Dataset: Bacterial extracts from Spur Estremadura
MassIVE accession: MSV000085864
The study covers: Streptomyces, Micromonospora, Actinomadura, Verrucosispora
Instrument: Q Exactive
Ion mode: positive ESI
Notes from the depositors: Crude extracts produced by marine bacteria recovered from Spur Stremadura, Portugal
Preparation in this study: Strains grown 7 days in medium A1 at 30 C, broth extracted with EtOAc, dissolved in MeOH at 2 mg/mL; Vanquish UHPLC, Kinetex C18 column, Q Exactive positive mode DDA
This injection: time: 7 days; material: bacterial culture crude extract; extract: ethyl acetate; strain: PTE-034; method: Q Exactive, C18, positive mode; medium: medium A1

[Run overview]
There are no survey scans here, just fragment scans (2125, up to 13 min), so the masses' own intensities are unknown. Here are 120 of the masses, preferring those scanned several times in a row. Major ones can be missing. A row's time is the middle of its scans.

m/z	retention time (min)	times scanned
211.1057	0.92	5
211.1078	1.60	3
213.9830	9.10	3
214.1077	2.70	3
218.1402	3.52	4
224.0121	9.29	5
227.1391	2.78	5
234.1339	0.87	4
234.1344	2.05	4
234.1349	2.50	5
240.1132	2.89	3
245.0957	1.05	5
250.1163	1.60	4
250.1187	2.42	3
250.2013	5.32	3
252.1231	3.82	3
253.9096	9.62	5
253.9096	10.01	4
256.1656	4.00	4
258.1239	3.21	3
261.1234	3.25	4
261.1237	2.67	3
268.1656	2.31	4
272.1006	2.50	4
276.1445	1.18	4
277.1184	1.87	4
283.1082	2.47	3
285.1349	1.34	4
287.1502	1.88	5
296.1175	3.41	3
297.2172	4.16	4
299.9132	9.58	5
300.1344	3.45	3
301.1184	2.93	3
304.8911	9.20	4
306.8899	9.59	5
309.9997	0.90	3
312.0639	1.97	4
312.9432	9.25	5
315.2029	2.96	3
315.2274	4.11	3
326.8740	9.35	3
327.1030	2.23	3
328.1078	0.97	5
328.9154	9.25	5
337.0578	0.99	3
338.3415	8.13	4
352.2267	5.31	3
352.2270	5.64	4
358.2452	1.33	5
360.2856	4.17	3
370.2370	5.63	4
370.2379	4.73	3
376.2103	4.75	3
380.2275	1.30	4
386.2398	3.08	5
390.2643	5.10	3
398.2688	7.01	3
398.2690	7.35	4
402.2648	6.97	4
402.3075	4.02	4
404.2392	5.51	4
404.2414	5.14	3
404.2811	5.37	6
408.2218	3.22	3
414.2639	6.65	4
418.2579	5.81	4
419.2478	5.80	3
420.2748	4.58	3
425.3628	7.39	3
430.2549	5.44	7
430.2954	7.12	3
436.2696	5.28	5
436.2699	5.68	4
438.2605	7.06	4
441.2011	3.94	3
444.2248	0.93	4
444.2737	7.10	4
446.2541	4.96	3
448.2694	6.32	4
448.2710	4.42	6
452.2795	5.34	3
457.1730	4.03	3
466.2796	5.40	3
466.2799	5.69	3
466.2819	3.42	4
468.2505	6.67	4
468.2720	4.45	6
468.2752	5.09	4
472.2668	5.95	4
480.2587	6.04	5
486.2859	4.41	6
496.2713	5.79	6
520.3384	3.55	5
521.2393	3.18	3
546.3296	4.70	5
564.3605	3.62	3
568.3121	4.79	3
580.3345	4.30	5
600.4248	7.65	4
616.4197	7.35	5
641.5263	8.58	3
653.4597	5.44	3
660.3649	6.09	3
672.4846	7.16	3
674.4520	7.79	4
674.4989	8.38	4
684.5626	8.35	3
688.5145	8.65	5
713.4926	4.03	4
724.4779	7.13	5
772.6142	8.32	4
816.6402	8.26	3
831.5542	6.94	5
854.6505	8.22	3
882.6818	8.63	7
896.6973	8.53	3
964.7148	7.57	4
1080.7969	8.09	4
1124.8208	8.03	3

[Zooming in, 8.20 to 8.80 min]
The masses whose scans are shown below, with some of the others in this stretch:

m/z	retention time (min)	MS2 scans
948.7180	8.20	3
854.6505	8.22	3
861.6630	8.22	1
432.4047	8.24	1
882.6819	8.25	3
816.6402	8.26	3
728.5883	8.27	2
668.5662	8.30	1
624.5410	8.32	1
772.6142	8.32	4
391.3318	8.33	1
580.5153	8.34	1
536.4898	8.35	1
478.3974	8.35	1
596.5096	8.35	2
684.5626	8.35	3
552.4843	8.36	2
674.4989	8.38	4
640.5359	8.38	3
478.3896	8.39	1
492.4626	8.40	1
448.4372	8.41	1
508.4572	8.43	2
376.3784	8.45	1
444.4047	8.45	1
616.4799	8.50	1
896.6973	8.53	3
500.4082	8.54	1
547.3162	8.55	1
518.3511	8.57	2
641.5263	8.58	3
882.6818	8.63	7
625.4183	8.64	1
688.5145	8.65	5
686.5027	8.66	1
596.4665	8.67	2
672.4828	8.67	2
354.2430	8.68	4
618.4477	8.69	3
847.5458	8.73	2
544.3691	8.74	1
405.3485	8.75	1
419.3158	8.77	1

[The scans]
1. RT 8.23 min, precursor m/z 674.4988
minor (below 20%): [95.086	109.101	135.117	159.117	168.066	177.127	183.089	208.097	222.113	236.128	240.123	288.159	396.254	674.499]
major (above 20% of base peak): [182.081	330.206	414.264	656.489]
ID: Ion C40H68NO7+, likely [M+H]+ of C40H67NO7; structure open. Confidence 0.80.
Assigned peaks:
674.499 precursor
656.489 C40H66NO6+ (loss of H2O)
414.264 C25H36NO4+
396.254 C22H36O6+•
330.206 C20H28NO3+
288.159 C17H22NO3+
240.123 C12H18NO4+
236.128 C13H18NO3+
222.113 C12H16NO3+
208.097 C11H14NO3+
182.081 C9H12NO3+
177.127 C12H17O+
168.066 C8H10NO3+
159.117 C12H15+
135.117 C10H15+
109.101 C8H13+
95.086 C7H11+

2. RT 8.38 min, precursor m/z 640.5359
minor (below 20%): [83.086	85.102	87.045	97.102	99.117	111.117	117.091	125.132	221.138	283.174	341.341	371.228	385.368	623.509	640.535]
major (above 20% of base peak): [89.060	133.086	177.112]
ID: Tentatively CCCCCCCCCCCCCCCCCCOCCOCCOCCOCCOCCOCCOCCOCCO or a related isomer (C34H70O9, [M+NH4]+). Confidence 0.63.
Assigned peaks:
640.535 precursor
623.509 C34H71O9+ (loss of NH3)
371.228 C16H35O9+
341.341 C22H45O2+
117.091 C6H13O2+
111.117 C8H15+
97.102 C7H13+
87.045 C4H7O2+
85.102 C6H13+

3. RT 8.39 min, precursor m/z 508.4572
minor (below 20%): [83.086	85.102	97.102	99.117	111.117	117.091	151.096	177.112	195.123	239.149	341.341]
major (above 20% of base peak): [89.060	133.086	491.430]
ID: Tentatively 2-[2-[2-[2-(2-octadecoxyethoxy)ethoxy]ethoxy]ethoxy]ethanol, CCCCCCCCCCCCCCCCCCOCCOCCOCCOCCOCCO or a related isomer (C28H58O6, [M+NH4]+). Confidence 0.60. Likely class: Organooxygen compounds.
Assigned peaks:
491.430 C28H59O6+ (loss of NH3)
239.149 C10H23O6+
151.096 C6H15O4+
97.102 C7H13+
85.102 C6H13+
83.086 C6H11+

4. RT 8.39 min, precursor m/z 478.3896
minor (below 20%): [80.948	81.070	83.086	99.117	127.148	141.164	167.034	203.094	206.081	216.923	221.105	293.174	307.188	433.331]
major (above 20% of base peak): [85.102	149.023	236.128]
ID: Composition C29H52NO4+; not identified further. Confidence 0.98.
Assigned peaks:
293.174 C17H25O4+ (loss of C12H27N)
236.128 C13H18NO3+
167.034 C8H7O4+
149.023 C8H5O3+
127.148 C9H19+
85.102 C6H13+
83.086 C6H11+

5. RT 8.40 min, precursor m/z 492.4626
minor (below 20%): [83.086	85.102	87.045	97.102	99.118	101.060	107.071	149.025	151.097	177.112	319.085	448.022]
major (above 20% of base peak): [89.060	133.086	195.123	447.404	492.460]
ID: Tentatively 2-[2-[2-(2-icosoxyethoxy)ethoxy]ethoxy]ethanol, CCCCCCCCCCCCCCCCCCCCOCCOCCOCCOCCO or a related isomer (C28H58O5, [M+NH4]+). Confidence 0.52.
Assigned peaks:
492.460 precursor
447.404 C26H55O5+ (loss of C2H7N)
195.123 C8H19O5+
151.097 C6H15O4+
107.071 C4H11O3+
101.060 C5H9O2+
97.102 C7H13+
87.045 C4H7O2+
85.102 C6H13+

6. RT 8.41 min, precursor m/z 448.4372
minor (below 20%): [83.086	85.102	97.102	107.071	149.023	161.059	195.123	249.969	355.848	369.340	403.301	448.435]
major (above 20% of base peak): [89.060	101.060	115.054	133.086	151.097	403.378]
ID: Tentatively 2-[2-(2-icosoxyethoxy)ethoxy]ethanol, CCCCCCCCCCCCCCCCCCCCOCCOCCOCCO or a related isomer (C26H54O4, [M+NH4]+). Confidence 0.51.
Assigned peaks:
448.435 precursor
403.378 C24H51O4+ (loss of C2H7N)
151.097 C6H15O4+
107.071 C4H11O3+
101.060 C5H9O2+
97.102 C7H13+
85.102 C6H13+

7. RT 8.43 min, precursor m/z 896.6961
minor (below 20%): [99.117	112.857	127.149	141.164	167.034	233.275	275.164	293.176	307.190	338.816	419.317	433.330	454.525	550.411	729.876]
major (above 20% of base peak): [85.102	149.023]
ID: By mass alone: 127.149 C9H19+, 99.117 C7H15+, 85.102 C6H13+.

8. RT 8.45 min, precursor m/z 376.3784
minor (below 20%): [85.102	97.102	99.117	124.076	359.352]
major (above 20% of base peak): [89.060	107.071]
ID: Ion C22H50NO3+, likely [M+NH4]+ of C22H46O3; structure open. Confidence 0.94.
Assigned peaks:
359.352 C22H47O3+ (loss of NH3)
107.071 C4H11O3+
85.102 C6H13+
Structure candidates for C22H46O3 [M+NH4]+, most likely first:
2-(2-octadecoxyethoxy)ethanol, CCCCCCCCCCCCCCCCCCOCCOCCO (42%)
2-[2-(16-methylheptadecoxy)ethoxy]ethanol, CC(C)CCCCCCCCCCCCCCCOCCOCCO (16%)
not listed (42%)

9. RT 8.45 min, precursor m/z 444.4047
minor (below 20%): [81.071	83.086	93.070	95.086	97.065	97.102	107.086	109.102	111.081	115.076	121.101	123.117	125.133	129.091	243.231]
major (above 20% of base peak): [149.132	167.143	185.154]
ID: Best ion formula, uncertain: C26H54NO4+. Confidence 0.83.
Assigned peaks:
243.231 C15H31O2+
185.154 C11H21O2+
167.143 C11H19O+
149.132 C11H17+
129.091 C7H13O2+
125.133 C9H17+
121.101 C9H13+
111.081 C7H11O+
109.102 C8H13+
107.086 C8H11+
97.065 C6H9O+
95.086 C7H11+
93.070 C7H9+
83.086 C6H11+
81.071 C6H9+

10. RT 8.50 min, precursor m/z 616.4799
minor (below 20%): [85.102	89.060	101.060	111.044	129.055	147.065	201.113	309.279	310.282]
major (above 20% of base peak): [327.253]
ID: Ion C34H66NO8+, likely [M+NH4]+ of C34H62O8; structure open. Confidence 0.98. Likely class: Fatty Acyls.
Assigned peaks:
327.253 C19H35O4+
201.113 C10H17O4+
147.065 C6H11O4+
129.055 C6H9O3+
111.044 C6H7O2+
101.060 C5H9O2+
85.102 C6H13+

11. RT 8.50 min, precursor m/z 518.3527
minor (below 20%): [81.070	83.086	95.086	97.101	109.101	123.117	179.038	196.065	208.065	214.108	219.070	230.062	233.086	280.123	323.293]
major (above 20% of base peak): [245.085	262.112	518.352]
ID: Ranked ion formulas (unconfirmed): C27H52NO6S+ 0.14. By mass alone: 109.101 C8H13+, 95.086 C7H11+, 83.086 C6H11+.

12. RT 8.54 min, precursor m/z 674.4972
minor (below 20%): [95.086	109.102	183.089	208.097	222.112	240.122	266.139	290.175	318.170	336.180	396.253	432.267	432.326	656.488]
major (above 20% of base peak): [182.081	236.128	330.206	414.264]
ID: Ion C40H68NO7+, likely [M+H]+ of C40H67NO7; structure open. Confidence 0.80.
Assigned peaks:
656.488 C40H66NO6+ (loss of H2O)
414.264 C25H36NO4+
396.253 C22H36O6+•
336.180 C18H26NO5+
330.206 C20H28NO3+
318.170 C18H24NO4+
290.175 C17H24NO3+
266.139 C14H20NO4+
240.122 C12H18NO4+
236.128 C13H18NO3+
222.112 C12H16NO3+
208.097 C11H14NO3+
183.089 C9H13NO3+•
182.081 C9H12NO3+
109.102 C8H13+
95.086 C7H11+

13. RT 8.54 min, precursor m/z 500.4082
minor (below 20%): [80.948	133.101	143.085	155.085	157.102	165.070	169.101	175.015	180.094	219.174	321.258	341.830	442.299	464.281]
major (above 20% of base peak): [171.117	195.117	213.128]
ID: Ranked ion formulas (unconfirmed): C32H54NO3+ 0.40. By mass alone: 171.117 C13H15+, 155.085 C12H11+.

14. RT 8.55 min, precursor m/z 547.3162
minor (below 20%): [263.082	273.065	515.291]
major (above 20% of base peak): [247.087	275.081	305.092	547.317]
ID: Ranked ion formulas (unconfirmed): C33H43N2O5+ 0.09.

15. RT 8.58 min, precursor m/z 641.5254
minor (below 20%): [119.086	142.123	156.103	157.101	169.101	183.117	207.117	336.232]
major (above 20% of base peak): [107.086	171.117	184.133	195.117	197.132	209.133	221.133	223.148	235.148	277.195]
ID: Ranked ion formulas (unconfirmed): C40H69N2O4+ 0.21. By mass alone: 171.117 C13H15+, 169.101 C13H13+, 157.101 C12H13+, 156.103 C8H14NO2+, 119.086 C9H11+, 107.086 C8H11+.

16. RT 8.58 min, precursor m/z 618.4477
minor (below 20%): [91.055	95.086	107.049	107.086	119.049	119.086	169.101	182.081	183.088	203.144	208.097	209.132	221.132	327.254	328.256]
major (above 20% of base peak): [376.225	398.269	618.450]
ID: Ranked ion formulas (unconfirmed): C35H60N3O6+ 0.11. By mass alone: 91.055 C7H7+. Often a marker: 91.055 (benzyl or tropylium); isomers are possible.

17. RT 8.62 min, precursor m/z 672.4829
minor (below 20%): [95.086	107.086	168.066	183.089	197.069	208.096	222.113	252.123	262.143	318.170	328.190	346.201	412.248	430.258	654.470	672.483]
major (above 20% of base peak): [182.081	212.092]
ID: Ranked ion formulas (unconfirmed): C40H66NO7+ 0.78. Top candidate: [M+H]+ of C40H65NO7. Under C40H66NO7+: peaks explained: 430.258 C25H36NO5+, 412.248 C25H34NO4+, 346.201 C20H28NO4+, 328.190 C20H26NO3+, 252.123 C13H18NO4+, 212.092 C10H14NO4+, 182.081 C9H12NO3+, 168.066 C8H10NO3+, 107.086 C8H11+.

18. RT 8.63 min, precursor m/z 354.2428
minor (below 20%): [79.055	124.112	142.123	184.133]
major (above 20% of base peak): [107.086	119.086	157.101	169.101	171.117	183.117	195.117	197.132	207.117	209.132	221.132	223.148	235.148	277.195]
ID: Composition C23H32NO2+; not identified further. Confidence 1.00.
Assigned peaks:
277.195 C21H25+ (loss of C2H7NO2)
235.148 C18H19+ (loss of C5H13NO2)
223.148 C17H19+ (loss of C6H13NO2)
221.132 C17H17+ (loss of C6H15NO2)
209.132 C16H17+ (loss of C7H15NO2)
207.117 C16H15+ (loss of C7H17NO2)
197.132 C15H17+ (loss of C8H15NO2)
195.117 C15H15+ (loss of C8H17NO2)
184.133 C10H18NO2+ (loss of C13H14)
183.117 C14H15+ (loss of C9H17NO2)
171.117 C13H15+ (loss of C10H17NO2)
169.101 C13H13+ (loss of C10H19NO2)
157.101 C12H13+ (loss of C11H19NO2)
142.123 C8H16NO+
124.112 C8H14N+
119.086 C9H11+
107.086 C8H11+
79.055 C6H7+

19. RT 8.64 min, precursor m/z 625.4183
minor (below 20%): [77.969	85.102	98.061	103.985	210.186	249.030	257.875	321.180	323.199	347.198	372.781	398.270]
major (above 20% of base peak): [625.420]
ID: By mass alone: 98.061 C5H8NO+, 85.102 C6H13+.

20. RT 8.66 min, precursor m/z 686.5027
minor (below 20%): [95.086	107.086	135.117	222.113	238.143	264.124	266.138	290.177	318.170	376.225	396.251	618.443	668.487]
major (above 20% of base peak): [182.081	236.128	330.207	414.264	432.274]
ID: Ranked ion formulas (unconfirmed): C41H68NO7+ 0.28. Mass differences fit C5H8 to 618.443. By mass alone: 135.117 C10H15+, 107.086 C8H11+, 95.086 C7H11+.

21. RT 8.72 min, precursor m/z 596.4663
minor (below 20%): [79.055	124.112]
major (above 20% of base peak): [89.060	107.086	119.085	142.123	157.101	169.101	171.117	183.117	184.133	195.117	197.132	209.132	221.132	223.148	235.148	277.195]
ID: Ranked ion formulas (unconfirmed): C31H67NO7P+ 0.22. By mass alone: 171.117 C13H15+, 169.101 C13H13+, 157.101 C12H13+, 124.112 C8H14N+, 119.085 C9H11+, 107.086 C8H11+, 89.060 C4H9O2+, 79.055 C6H7+. Often a marker: 89.060 (polyethylene glycol unit); isomers are possible.

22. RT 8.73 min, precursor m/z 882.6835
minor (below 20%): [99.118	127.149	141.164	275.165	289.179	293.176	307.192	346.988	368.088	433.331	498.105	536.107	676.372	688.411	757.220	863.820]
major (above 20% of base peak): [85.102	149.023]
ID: Best ion formula, uncertain: C54H92NO8+. This ion alone may not settle the call. Confidence 0.74.
Assigned peaks:
433.331 C27H45O4+
293.176 C17H25O4+
289.179 C18H25O3+
275.165 C17H23O3+
149.023 C8H5O3+
141.164 C10H21+
127.149 C9H19+
99.118 C7H15+
85.102 C6H13+

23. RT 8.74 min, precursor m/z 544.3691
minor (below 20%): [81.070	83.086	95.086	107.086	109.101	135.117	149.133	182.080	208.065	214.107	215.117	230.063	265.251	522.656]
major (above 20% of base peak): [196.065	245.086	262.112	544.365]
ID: By mass alone: 149.133 C11H17+, 109.101 C8H13+, 95.086 C7H11+, 83.086 C6H11+, 81.070 C6H9+.

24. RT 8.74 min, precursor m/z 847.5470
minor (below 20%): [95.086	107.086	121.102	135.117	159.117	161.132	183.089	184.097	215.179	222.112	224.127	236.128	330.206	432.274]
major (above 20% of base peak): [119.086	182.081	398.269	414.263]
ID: By mass alone: 161.132 C12H17+, 159.117 C12H15+, 135.117 C10H15+, 121.102 C9H13+, 119.086 C9H11+, 107.086 C8H11+, 95.086 C7H11+.

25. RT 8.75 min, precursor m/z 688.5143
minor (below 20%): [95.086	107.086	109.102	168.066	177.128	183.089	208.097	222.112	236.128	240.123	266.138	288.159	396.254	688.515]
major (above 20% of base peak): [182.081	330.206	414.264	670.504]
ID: Ion C41H70NO7+, likely [M+H]+ of C41H69NO7; structure open. Confidence 0.90.
Assigned peaks:
688.515 precursor
670.504 C41H68NO6+ (loss of H2O)
414.264 C25H36NO4+
396.254 C22H36O6+•
330.206 C20H28NO3+
288.159 C17H22NO3+
266.138 C14H20NO4+
240.123 C12H18NO4+
236.128 C13H18NO3+
222.112 C12H16NO3+
208.097 C11H14NO3+
182.081 C9H12NO3+
177.128 C12H17O+
168.066 C8H10NO3+
109.102 C8H13+
107.086 C8H11+
95.086 C7H11+

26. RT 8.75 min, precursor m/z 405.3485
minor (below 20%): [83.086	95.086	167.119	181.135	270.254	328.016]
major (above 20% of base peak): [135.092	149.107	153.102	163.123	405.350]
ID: Ion C25H45N2O2+, likely [M+H]+ of C25H44N2O2; structure open. Confidence 0.73.
Assigned peaks:
405.350 precursor
167.119 C9H15N2O+
163.123 C10H15N2+
153.102 C8H13N2O+
149.107 C9H13N2+
135.092 C8H11N2+
Structure candidates for C25H44N2O2 [M+H]+, most likely first:
CCCCCCCCCCCCCCCCC(=O)OCc1nc(C)c(C)nc1C (in silico) (16%)
not listed (84%)

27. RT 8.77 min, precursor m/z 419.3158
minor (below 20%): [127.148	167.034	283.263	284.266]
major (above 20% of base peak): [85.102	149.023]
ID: Ion C26H43O4+, likely [M+H]+ of C26H42O4; structure open. Confidence 0.98. Likely class: Benzene and substituted derivatives.
Assigned peaks:
283.263 C18H35O2+ (loss of C8H8O2)
149.023 C8H5O3+
85.102 C6H13+

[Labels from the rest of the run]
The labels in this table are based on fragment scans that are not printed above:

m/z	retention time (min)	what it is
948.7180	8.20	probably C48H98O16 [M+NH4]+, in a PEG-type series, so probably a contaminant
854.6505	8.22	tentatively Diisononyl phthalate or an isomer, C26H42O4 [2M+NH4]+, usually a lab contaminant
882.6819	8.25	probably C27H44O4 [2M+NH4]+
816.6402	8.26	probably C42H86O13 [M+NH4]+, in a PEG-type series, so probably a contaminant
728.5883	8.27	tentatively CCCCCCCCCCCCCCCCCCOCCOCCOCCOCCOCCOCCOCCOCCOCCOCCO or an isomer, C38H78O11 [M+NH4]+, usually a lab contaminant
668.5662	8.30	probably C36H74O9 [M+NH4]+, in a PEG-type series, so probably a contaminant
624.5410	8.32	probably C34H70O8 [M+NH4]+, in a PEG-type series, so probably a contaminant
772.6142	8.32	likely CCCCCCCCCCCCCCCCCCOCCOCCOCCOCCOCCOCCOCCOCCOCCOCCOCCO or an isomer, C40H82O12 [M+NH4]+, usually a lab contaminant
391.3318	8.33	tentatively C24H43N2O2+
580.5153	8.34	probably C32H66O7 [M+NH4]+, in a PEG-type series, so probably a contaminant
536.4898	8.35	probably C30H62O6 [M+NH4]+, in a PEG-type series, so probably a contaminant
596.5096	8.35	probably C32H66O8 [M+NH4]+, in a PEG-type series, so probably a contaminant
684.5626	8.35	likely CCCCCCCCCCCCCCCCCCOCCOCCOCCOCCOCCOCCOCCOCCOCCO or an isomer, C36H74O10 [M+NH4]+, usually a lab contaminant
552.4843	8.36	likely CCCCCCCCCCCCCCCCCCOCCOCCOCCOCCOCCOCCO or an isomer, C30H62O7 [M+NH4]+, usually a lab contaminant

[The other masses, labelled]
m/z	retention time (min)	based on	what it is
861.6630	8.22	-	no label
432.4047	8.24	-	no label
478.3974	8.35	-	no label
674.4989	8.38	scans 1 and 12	probably C40H67NO7 [M+H]+
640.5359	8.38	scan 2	tentatively CCCCCCCCCCCCCCCCCCOCCOCCOCCOCCOCCOCCOCCOCCO or an isomer, C34H70O9 [M+NH4]+, usually a lab contaminant
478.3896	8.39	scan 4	C29H52NO4+
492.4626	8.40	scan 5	tentatively 2-[2-[2-(2-icosoxyethoxy)ethoxy]ethoxy]ethanol or an isomer, C28H58O5 [M+NH4]+, usually a lab contaminant
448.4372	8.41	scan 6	tentatively 2-[2-(2-icosoxyethoxy)ethoxy]ethanol or an isomer, C26H54O4 [M+NH4]+, usually a lab contaminant
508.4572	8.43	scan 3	tentatively 2-[2-[2-[2-(2-octadecoxyethoxy)ethoxy]ethoxy]ethoxy]ethanol or an isomer, C28H58O6 [M+NH4]+, usually a lab contaminant
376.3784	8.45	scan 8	probably C22H46O3 [M+NH4]+
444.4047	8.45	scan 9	tentatively C26H54NO4+
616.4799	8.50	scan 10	probably C34H62O8 [M+NH4]+
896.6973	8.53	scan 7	no label
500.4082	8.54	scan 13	no label
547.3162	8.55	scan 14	no label
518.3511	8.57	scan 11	no label
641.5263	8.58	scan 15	no label
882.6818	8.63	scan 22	tentatively C54H92NO8+
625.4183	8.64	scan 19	no label
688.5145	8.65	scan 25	probably C41H69NO7 [M+H]+
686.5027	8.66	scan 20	no label
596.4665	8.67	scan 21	no label
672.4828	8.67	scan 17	no label
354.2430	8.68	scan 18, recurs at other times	C23H32NO2+ (perhaps background, or a peak's tail)
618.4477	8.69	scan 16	no label
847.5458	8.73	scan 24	no label
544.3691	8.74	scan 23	no label
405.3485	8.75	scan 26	probably C25H44N2O2 [M+H]+
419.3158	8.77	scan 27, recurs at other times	probably C26H42O4 [M+H]+ (perhaps background, or a peak's tail)